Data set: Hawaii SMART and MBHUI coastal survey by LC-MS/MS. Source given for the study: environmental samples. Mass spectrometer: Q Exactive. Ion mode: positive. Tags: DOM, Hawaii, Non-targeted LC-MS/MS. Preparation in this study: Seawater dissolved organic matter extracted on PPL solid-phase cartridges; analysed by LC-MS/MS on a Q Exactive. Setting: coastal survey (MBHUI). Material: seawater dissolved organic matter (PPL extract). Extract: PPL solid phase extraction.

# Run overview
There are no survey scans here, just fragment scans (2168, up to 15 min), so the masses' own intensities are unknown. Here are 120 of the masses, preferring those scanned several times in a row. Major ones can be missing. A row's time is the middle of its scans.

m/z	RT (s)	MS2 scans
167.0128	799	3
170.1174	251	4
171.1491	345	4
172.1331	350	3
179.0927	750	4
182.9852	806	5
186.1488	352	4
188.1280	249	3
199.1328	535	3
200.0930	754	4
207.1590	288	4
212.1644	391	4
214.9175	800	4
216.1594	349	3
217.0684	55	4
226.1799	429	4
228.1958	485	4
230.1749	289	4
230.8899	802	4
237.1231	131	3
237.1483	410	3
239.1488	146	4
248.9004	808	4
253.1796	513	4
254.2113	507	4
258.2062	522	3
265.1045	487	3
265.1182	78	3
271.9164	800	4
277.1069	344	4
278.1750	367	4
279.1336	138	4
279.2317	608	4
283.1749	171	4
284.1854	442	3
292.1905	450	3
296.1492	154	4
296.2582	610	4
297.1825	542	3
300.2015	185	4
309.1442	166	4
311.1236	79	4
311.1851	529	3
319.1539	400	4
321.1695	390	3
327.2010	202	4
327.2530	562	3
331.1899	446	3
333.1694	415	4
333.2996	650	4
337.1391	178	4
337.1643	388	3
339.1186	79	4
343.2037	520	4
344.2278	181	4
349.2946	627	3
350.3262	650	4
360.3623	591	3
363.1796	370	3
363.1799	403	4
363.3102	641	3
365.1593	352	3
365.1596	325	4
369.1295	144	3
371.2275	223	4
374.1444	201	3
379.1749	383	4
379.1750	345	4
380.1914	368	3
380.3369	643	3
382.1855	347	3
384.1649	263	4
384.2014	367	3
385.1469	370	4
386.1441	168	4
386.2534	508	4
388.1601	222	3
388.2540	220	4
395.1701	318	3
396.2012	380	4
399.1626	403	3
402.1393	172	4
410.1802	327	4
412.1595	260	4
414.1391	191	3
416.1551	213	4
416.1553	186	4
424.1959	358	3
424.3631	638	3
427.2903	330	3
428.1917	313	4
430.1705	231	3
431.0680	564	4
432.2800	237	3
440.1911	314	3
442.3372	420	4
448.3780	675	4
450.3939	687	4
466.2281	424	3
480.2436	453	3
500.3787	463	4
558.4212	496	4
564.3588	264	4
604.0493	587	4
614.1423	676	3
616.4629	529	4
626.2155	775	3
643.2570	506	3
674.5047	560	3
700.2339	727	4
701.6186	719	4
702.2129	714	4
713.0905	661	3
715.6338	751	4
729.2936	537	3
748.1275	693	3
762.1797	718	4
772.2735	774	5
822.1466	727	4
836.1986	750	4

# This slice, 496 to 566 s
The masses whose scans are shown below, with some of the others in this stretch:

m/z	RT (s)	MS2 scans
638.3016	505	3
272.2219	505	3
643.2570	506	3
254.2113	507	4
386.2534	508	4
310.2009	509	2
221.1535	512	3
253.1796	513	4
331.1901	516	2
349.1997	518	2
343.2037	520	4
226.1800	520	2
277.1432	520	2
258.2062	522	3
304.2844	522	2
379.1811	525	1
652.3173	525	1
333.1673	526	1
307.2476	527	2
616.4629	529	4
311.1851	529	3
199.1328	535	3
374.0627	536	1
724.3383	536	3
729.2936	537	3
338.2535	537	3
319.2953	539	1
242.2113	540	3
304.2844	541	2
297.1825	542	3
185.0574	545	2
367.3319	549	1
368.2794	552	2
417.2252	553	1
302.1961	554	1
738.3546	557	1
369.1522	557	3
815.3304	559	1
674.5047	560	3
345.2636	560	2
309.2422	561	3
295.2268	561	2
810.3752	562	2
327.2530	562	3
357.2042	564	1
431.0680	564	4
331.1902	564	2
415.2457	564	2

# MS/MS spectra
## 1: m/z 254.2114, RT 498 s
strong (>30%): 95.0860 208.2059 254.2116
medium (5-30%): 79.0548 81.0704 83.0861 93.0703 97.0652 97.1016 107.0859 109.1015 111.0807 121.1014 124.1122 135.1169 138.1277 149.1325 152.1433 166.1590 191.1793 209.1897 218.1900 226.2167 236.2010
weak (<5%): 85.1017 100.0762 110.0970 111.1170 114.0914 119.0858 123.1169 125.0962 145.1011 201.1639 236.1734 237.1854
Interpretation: Composition C15H28NO2+; not identified further. Confidence 0.99.
Peak assignments: 79.0548: C6H7+ | 81.0704: C6H9+ | 83.0861: C6H11+ | 85.1017: C6H13+ | 93.0703: C7H9+ | 95.0860: C7H11+ | 97.0652: C6H9O+ | 97.1016: C7H13+ | 100.0762: C5H10NO+ | 107.0859: C8H11+ | 109.1015: C8H13+ | 110.0970: C7H12N+ | 111.0807: C7H11O+ | 111.1170: C8H15+ | 114.0914: C6H12NO+ | 119.0858: C9H11+ | 121.1014: C9H13+ | 123.1169: C9H15+ | 124.1122: C8H14N+ | 125.0962: C8H13O+ | 135.1169: C10H15+ | 138.1277: C9H16N+ | 149.1325: C11H17+ | 152.1433: C10H18N+ | 166.1590: C11H20N+ (loss of C4H8O2) | 191.1793: C14H23+ (loss of CH5NO2) | 201.1639: C15H21+ (loss of 2 H2O + NH3) | 208.2059: C14H26N+ (loss of CH2O2) | 209.1897: C14H25O+ (loss of CH3NO) | 218.1900: C15H24N+ (loss of 2 H2O) | 226.2167: C14H28NO+ (loss of CO) | 236.2010: C15H26NO+ (loss of H2O) | 237.1854: C15H25O2+ (loss of NH3) | 254.2116: C15H28NO2+ (precursor)

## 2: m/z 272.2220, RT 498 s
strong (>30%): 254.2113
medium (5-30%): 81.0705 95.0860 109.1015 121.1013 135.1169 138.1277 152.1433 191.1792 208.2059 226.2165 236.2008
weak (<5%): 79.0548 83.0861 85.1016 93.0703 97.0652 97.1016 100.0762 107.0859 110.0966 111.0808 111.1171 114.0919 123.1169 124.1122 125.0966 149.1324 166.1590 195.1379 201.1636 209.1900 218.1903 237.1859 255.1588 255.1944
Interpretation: C15H30NO3+; most likely C15H29NO3 as [M+H]+. No structure assigned. Confidence 0.98.
Peak assignments: 81.0705: C6H9+ | 83.0861: C6H11+ | 93.0703: C7H9+ | 95.0860: C7H11+ | 97.1016: C7H13+ | 107.0859: C8H11+ | 109.1015: C8H13+ | 121.1013: C9H13+ | 135.1169: C10H15+ | 138.1277: C9H16N+ | 152.1433: C10H18N+ | 166.1590: C11H20N+ | 191.1792: C14H23+ | 195.1379: C12H19O2+ | 208.2059: C14H26N+ (loss of CH2O2 + H2O) | 209.1900: C14H25O+ (loss of CH5NO2) | 226.2165: C14H28NO+ (loss of CH2O2) | 236.2008: C15H26NO+ (loss of 2 H2O) | 254.2113: C15H28NO2+ (loss of H2O)
Candidates for C15H29NO3 [M+H]+, with the chance of each: 16% 15-amino-15-oxopentadecanoic acid, NC(=O)CCCCCCCCCCCCCC(=O)O (in silico) | 84% other

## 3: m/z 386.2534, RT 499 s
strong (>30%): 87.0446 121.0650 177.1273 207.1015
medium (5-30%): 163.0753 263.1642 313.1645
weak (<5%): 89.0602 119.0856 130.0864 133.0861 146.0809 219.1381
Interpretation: Composition C20H36NO6+; not identified further. Confidence 1.00. Likely class: Benzene and substituted derivatives.
Peak assignments: 87.0446: C4H7O2+ | 121.0650: C8H9O+ | 163.0753: C10H11O2+ | 177.1273: C12H17O+ | 207.1015: C12H15O3+ | 313.1645: C16H25O6+ (loss of C4H11N)

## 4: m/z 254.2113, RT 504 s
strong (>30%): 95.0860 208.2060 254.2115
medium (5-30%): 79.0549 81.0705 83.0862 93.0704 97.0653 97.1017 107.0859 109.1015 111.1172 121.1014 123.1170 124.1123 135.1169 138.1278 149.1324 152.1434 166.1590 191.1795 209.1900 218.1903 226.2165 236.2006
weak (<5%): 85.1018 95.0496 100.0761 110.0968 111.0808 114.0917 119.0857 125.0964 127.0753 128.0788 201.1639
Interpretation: Comes out with scan 2, and together they fit one molecule, C15H29NO3, as [M+H]+ there and [M+H-H2O]+ here. The ion is then C15H28NO2+.
Peak assignments: 79.0549: C6H7+ | 81.0705: C6H9+ | 83.0862: C6H11+ | 85.1018: C6H13+ | 93.0704: C7H9+ | 95.0496: C6H7O+ | 95.0860: C7H11+ | 97.0653: C6H9O+ | 97.1017: C7H13+ | 100.0761: C5H10NO+ | 107.0859: C8H11+ | 109.1015: C8H13+ | 110.0968: C7H12N+ | 111.0808: C7H11O+ | 111.1172: C8H15+ | 114.0917: C6H12NO+ | 119.0857: C9H11+ | 121.1014: C9H13+ | 123.1170: C9H15+ | 124.1123: C8H14N+ | 125.0964: C8H13O+ | 127.0753: C7H11O2+ | 135.1169: C10H15+ | 138.1278: C9H16N+ | 149.1324: C11H17+ | 152.1434: C10H18N+ | 166.1590: C11H20N+ (loss of C4H8O2) | 191.1795: C14H23+ (loss of CH5NO2) | 201.1639: C15H21+ (loss of 2 H2O + NH3) | 208.2060: C14H26N+ (loss of CH2O2) | 209.1900: C14H25O+ (loss of CH3NO) | 218.1903: C15H24N+ (loss of 2 H2O) | 226.2165: C14H28NO+ (loss of CO) | 254.2115: C15H28NO2+ (precursor)

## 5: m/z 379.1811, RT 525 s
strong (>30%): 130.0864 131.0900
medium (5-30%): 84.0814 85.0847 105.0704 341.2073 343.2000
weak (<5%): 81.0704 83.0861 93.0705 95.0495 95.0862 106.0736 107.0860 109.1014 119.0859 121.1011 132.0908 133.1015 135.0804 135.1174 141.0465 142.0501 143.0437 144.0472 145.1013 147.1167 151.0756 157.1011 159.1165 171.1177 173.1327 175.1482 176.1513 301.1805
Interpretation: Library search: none. No formula scored well. By mass alone: 130.0864 C6H12NO2+, 105.0704 C8H9+, 84.0814 C5H10N+. Commonly read as 84.0814 (lysine or pipecolate immonium), though other structures fit.

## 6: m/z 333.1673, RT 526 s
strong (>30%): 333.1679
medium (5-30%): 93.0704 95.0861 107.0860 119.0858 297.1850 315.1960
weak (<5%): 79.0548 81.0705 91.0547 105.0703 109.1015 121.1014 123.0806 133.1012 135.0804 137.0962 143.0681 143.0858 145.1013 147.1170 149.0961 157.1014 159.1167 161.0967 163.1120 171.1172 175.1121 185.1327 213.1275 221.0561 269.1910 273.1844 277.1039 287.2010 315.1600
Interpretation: Tentative composition C17H26NaO5+. Confidence 0.61.
Peak assignments: 79.0548: C6H7+ | 81.0705: C6H9+ | 91.0547: C7H7+ | 93.0704: C7H9+ | 95.0861: C7H11+ | 105.0703: C8H9+ | 107.0860: C8H11+ | 109.1015: C8H13+ | 119.0858: C9H11+ | 121.1014: C9H13+ | 123.0806: C8H11O+ | 133.1012: C10H13+ | 135.0804: C9H11O+ | 137.0962: C9H13O+ | 143.0681: C5H12NaO3+ | 143.0858: C11H11+ | 145.1013: C11H13+ | 147.1170: C11H15+ | 149.0961: C10H13O+ | 157.1014: C12H13+ | 159.1167: C12H15+ | 161.0967: C11H13O+ | 163.1120: C11H15O+ | 171.1172: C13H15+ | 175.1121: C12H15O+ | 185.1327: C14H17+ | 213.1275: C15H17O+ | 333.1679: C17H26NaO5+ (precursor)

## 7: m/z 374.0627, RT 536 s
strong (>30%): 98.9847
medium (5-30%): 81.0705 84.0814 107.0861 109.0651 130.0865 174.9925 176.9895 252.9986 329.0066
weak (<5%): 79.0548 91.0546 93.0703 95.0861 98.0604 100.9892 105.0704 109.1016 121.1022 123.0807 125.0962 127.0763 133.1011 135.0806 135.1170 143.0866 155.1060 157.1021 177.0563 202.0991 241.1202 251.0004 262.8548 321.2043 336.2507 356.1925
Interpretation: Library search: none. Candidate ion formulas, none certain: C14H17NO9P+ 0.53. If right, neutral C14H16NO9P, [M+H]+. Under C14H17NO9P+: fragments: 329.0066 C12H10O9P+, 130.0865 C6H12NO2+, 109.1016 C8H13+, 109.0651 C7H9O+, 107.0861 C8H11+, 98.9847 H4O4P+, 95.0861 C7H11+, 93.0703 C7H9+, 84.0814 C5H10N+, 81.0705 C6H9+.

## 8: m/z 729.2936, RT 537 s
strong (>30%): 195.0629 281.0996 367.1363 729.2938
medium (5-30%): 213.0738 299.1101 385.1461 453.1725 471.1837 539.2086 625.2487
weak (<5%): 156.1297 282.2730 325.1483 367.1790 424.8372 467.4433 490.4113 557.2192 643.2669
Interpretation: C32H50NaO17+; most likely C32H50O17 as [M+Na]+. No structure assigned. Confidence 0.99. Likely class: Carboxylic acids and derivatives.
Peak assignments: 195.0629: C8H12NaO4+ | 213.0738: C8H14NaO5+ | 281.0996: C12H18NaO6+ | 299.1101: C12H20NaO7+ | 367.1363: C16H24NaO8+ | 471.1837: C20H32NaO11+ | 625.2487: C28H42NaO14+ | 729.2938: C32H50NaO17+ (precursor)
Candidates for C32H50O17 [M+Na]+, with the chance of each: 23% CC(O)CC(=O)OC(C)CC(=O)OC(C)CC(=O)OC(C)CC(=O)OC(C)CC(=O)OC(C)CC(=O)OC(C)CC(=O)OC(C)CC(=O)O (in silico) | 77% other

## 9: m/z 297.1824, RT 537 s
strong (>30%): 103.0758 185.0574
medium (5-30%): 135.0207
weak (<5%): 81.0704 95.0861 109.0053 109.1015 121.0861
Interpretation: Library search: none. Candidate ion formulas, none certain: C13H30O5P+ 0.49. By mass alone: 103.0758 C5H11O2+.

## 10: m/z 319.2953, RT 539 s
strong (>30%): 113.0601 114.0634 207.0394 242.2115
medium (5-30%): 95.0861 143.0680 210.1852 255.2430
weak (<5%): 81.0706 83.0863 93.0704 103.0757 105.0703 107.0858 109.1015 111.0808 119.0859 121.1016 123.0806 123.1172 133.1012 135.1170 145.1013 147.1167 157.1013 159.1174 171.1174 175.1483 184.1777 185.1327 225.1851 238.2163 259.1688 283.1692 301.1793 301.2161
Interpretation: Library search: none. No formula scored well. By mass alone: 113.0601 C6H9O2+, 95.0861 C7H11+.

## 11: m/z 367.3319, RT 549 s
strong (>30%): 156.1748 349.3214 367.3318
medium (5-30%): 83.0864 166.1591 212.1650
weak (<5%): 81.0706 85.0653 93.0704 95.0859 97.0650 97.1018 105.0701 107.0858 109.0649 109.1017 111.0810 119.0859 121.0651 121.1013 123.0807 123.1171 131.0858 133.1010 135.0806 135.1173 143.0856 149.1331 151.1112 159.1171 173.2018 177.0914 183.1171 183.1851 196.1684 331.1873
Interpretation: Composition C22H43N2O2+; not identified further. Confidence 0.99.
Peak assignments: 81.0706: C6H9+ | 83.0864: C6H11+ | 93.0704: C7H9+ | 95.0859: C7H11+ | 107.0858: C8H11+ | 121.1013: C9H13+ | 156.1748: C10H22N+ | 166.1591: C11H20N+ | 212.1650: C12H22NO2+ | 349.3214: C22H41N2O+ (loss of H2O) | 367.3318: C22H43N2O2+ (precursor)

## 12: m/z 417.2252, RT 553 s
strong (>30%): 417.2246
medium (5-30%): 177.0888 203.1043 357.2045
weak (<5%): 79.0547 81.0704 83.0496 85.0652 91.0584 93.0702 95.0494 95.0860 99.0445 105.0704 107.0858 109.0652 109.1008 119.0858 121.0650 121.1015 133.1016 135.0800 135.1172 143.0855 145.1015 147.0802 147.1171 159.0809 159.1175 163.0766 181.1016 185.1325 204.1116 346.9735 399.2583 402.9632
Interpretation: Tentative composition C22H34NaO6+. Confidence 0.82.
Peak assignments: 79.0547: C6H7+ | 81.0704: C6H9+ | 83.0496: C5H7O+ | 85.0652: C5H9O+ | 93.0702: C7H9+ | 95.0494: C6H7O+ | 95.0860: C7H11+ | 99.0445: C5H7O2+ | 105.0704: C8H9+ | 107.0858: C8H11+ | 109.0652: C7H9O+ | 109.1008: C8H13+ | 119.0858: C9H11+ | 121.0650: C8H9O+ | 121.1015: C9H13+ | 133.1016: C10H13+ | 135.0800: C9H11O+ | 135.1172: C10H15+ | 143.0855: C11H11+ | 145.1015: C11H13+ | 147.0802: C10H11O+ | 147.1171: C11H15+ | 159.0809: C11H11O+ | 159.1175: C12H15+ | 163.0766: C10H11O2+ | 177.0888: C9H14NaO2+ | 181.1016: C14H13+ | 185.1325: C14H17+ | 203.1043: C11H16NaO2+ | 357.2045: C20H30NaO4+ (loss of C2H4O2) | 417.2246: C22H34NaO6+ (precursor)

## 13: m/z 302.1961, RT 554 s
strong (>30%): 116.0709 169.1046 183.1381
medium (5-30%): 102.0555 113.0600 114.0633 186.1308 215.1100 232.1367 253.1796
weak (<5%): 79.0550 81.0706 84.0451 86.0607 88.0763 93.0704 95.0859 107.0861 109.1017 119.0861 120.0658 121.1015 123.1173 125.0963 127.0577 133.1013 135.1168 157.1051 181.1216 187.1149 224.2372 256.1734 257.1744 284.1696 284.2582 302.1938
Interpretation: C15H28NO5+; most likely C15H27NO5 as [M+H]+. No structure assigned. Confidence 0.73.
Peak assignments: 88.0763: C4H10NO+ | 102.0555: C4H8NO2+ | 113.0600: C6H9O2+ | 116.0709: C5H10NO2+ | 183.1381: C11H19O2+ | 302.1938: C15H28NO5+ (precursor)

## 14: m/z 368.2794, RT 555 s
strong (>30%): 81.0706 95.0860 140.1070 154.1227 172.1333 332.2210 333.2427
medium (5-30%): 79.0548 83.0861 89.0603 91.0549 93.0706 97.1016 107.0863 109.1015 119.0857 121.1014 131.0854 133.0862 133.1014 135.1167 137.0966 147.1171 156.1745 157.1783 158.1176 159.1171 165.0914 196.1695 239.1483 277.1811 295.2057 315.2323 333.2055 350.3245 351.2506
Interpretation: Composition C21H38NO4+; not identified further. Confidence 0.99.
Peak assignments: 79.0548: C6H7+ | 81.0706: C6H9+ | 83.0861: C6H11+ | 91.0549: C7H7+ | 93.0706: C7H9+ | 95.0860: C7H11+ | 97.1016: C7H13+ | 107.0863: C8H11+ | 109.1015: C8H13+ | 119.0857: C9H11+ | 121.1014: C9H13+ | 131.0854: C10H11+ | 133.1014: C10H13+ | 135.1167: C10H15+ | 137.0966: C9H13O+ | 147.1171: C11H15+ | 154.1227: C9H16NO+ | 156.1745: C10H22N+ | 158.1176: C8H16NO2+ | 159.1171: C12H15+ | 165.0914: C10H13O2+ | 172.1333: C9H18NO2+ | 196.1695: C12H22NO+ | 315.2323: C21H31O2+ (loss of 2 H2O + NH3) | 333.2427: C21H33O3+ (loss of H2O + NH3)

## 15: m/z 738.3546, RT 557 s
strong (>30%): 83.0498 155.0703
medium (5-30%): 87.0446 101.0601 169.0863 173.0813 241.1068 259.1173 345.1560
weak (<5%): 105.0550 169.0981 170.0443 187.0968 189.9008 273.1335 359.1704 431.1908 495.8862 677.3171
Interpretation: C33H56NO17+; most likely C33H52O17 as [M+NH4]+. No structure assigned. Confidence 0.98. Likely class: Carboxylic acids and derivatives.
Peak assignments: 83.0498: C5H7O+ | 87.0446: C4H7O2+ | 101.0601: C5H9O2+ | 105.0550: C4H9O3+ | 155.0703: C8H11O3+ | 169.0863: C9H13O3+ | 173.0813: C8H13O4+ | 241.1068: C12H17O5+ | 273.1335: C13H21O6+ | 345.1560: C16H25O8+ | 359.1704: C17H27O8+

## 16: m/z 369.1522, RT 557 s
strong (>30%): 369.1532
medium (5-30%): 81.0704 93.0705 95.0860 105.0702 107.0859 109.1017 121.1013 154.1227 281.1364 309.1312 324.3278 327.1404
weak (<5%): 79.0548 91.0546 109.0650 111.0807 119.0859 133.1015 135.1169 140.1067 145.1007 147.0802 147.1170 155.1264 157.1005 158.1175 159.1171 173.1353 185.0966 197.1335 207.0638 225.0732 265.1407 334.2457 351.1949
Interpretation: C16H26NaO8+; most likely C16H26O8 as [M+Na]+. No structure assigned. Confidence 0.87.
Peak assignments: 79.0548: C6H7+ | 81.0704: C6H9+ | 91.0546: C7H7+ | 93.0705: C7H9+ | 95.0860: C7H11+ | 105.0702: C8H9+ | 107.0859: C8H11+ | 109.0650: C7H9O+ | 109.1017: C8H13+ | 111.0807: C7H11O+ | 119.0859: C9H11+ | 121.1013: C9H13+ | 133.1015: C10H13+ | 135.1169: C10H15+ | 145.1007: C11H13+ | 147.0802: C10H11O+ | 147.1170: C11H15+ | 159.1171: C12H15+ | 185.0966: C13H13O+ | 197.1335: C15H17+ | 207.0638: C9H12NaO4+ | 225.0732: C9H14NaO5+ | 281.1364: C13H22NaO5+ (loss of C3H4O3) | 309.1312: C14H22NaO6+ (loss of C2H4O2) | 369.1532: C16H26NaO8+ (precursor)

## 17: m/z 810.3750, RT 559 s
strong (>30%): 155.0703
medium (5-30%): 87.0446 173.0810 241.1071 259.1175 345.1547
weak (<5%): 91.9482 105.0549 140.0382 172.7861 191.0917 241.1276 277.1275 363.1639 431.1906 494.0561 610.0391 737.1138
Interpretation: Likely CC(O)CC(=O)OC(C)CC(=O)OC(C)CC(=O)OC(C)CC(=O)OC(C)CC(=O)OC(C)CC(=O)OC(C)CC(=O)OC(C)CC(=O)OC(C)CC(=O)O (C36H56O19, [M+NH4]+). Confidence 0.75.
Peak assignments: 87.0446: C4H7O2+ | 155.0703: C8H11O3+ | 173.0810: C8H13O4+ | 191.0917: C8H15O5+ | 241.1071: C12H17O5+ | 259.1175: C12H19O6+ | 345.1547: C16H25O8+
Candidates for C36H56O19 [M+NH4]+, with the chance of each: 75% CC(O)CC(=O)OC(C)CC(=O)OC(C)CC(=O)OC(C)CC(=O)OC(C)CC(=O)OC(C)CC(=O)OC(C)CC(=O)OC(C)CC(=O)OC(C)CC(=O)O | 25% other

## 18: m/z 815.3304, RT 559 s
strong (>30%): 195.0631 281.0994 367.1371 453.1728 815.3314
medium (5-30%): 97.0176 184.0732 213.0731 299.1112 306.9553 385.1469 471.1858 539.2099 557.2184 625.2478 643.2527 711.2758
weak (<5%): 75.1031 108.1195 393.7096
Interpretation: Comes out with scan 17, and together they fit one molecule, C36H56O19, as [M+NH4]+ there and [M+Na]+ here. The ion is then C36H56NaO19+.
Peak assignments: 195.0631: C8H12NaO4+ | 213.0731: C8H14NaO5+ | 299.1112: C12H20NaO7+ | 367.1371: C16H24NaO8+ | 385.1469: C16H26NaO9+ | 539.2099: C24H36NaO12+ | 625.2478: C28H42NaO14+ | 815.3314: C36H56NaO19+ (precursor)

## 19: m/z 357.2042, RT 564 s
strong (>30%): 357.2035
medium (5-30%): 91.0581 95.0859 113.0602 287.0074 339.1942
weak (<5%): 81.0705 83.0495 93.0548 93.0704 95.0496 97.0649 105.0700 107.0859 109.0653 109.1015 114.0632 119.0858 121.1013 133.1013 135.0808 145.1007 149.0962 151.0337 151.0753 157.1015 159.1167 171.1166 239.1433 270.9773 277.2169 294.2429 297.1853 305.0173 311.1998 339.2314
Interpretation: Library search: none. No formula scored well. Mass differences fit H2O to 339.1942, CH2O2 to 311.1998. By mass alone: 157.1015 C12H13+, 149.0962 C10H13O+, 135.0808 C9H11O+, 133.1013 C10H13+, 121.1013 C9H13+, 119.0858 C9H11+, 113.0602 C6H9O2+, 109.1015 C8H13+, 109.0653 C7H9O+, 107.0859 C8H11+, 105.0700 C8H9+, 97.0649 C6H9O+, 95.0859 C7H11+, 95.0496 C6H7O+, 93.0704 C7H9+, 93.0548 C3H9O3+, 83.0495 C5H7O+, 81.0705 C6H9+.

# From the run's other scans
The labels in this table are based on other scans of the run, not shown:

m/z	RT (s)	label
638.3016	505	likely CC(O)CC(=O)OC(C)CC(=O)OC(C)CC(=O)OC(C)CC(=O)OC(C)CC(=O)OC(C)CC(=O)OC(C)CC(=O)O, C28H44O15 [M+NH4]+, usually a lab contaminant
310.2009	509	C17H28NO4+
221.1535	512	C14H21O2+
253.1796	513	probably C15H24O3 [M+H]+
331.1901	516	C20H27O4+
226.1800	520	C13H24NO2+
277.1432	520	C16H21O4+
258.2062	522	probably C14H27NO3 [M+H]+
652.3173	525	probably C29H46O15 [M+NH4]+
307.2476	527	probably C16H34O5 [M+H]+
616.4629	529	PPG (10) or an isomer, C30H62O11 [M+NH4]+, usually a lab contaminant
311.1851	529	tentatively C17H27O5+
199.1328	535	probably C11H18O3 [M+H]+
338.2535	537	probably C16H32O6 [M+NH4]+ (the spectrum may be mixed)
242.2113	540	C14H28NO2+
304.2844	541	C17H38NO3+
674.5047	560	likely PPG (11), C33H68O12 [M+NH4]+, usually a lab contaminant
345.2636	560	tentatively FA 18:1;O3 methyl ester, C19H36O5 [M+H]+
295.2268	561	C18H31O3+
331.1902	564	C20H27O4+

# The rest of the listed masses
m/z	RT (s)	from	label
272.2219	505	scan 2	probably C15H29NO3 [M+H]+
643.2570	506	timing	probably [M+Na]+ of the molecule that gives 638.3016 (C28H44O15), usually a lab contaminant
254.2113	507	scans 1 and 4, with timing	probably [M+H-H2O]+ of the molecule that gives 272.2219 (C15H29NO3)
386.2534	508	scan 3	C20H36NO6+
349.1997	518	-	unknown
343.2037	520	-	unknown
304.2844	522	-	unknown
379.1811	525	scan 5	unknown
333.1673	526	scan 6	tentatively C17H26NaO5+
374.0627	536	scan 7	unknown
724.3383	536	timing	probably [M+NH4]+ of the molecule that gives 729.2936 (C32H50O17)
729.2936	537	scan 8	probably C32H50O17 [M+Na]+
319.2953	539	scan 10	unknown
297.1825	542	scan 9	unknown
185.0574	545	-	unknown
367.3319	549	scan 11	C22H43N2O2+
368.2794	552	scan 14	C21H38NO4+
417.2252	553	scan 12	tentatively C22H34NaO6+
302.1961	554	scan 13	probably C15H27NO5 [M+H]+
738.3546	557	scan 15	probably C33H52O17 [M+NH4]+
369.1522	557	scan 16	probably C16H26O8 [M+Na]+
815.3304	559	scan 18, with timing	probably [M+Na]+ of the molecule that gives 810.3752 (C36H56O19), usually a lab contaminant
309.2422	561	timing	probably [M+H-2H2O]+ of the molecule that gives 345.2636 (tentatively FA 18:1;O3 methyl ester)
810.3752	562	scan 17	likely CC(O)CC(=O)OC(C)CC(=O)OC(C)CC(=O)OC(C)CC(=O)OC(C)CC(=O)OC(C)CC(=O)OC(C)CC(=O)OC(C)CC(=O)OC(C)CC(=O)O, C36H56O19 [M+NH4]+, usually a lab contaminant
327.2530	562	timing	probably [M+H-H2O]+ of the molecule that gives 345.2636 (tentatively FA 18:1;O3 methyl ester)
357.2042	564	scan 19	unknown
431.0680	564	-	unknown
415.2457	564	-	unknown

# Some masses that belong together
- At 505 s, 2 masses probably come from one molecule, likely CC(O)CC(=O)OC(C)CC(=O)OC(C)CC(=O)OC(C)CC(=O)OC(C)CC(=O)OC(C)CC(=O)OC(C)CC(=O)O (C28H44O15), usually a lab contaminant: 638.3016 [M+NH4]+ and 643.2570 [M+Na]+.
- At 505 s, 2 masses probably come from one molecule, C15H29NO3: 272.2219 [M+H]+ and 254.2113 [M+H-H2O]+.
- At 537 s, 2 masses probably come from one molecule, C32H50O17: 729.2936 [M+Na]+ and 724.3383 [M+NH4]+.
- At 560 s, 3 masses probably come from one molecule, tentatively FA 18:1;O3 methyl ester (C19H36O5): 345.2636 [M+H]+, 327.2530 [M+H-H2O]+ and 309.2422 [M+H-2H2O]+.
- At 562 s, 2 masses probably come from one molecule, likely CC(O)CC(=O)OC(C)CC(=O)OC(C)CC(=O)OC(C)CC(=O)OC(C)CC(=O)OC(C)CC(=O)OC(C)CC(=O)OC(C)CC(=O)OC(C)CC(=O)O (C36H56O19), usually a lab contaminant: 810.3752 [M+NH4]+ and 815.3304 [M+Na]+.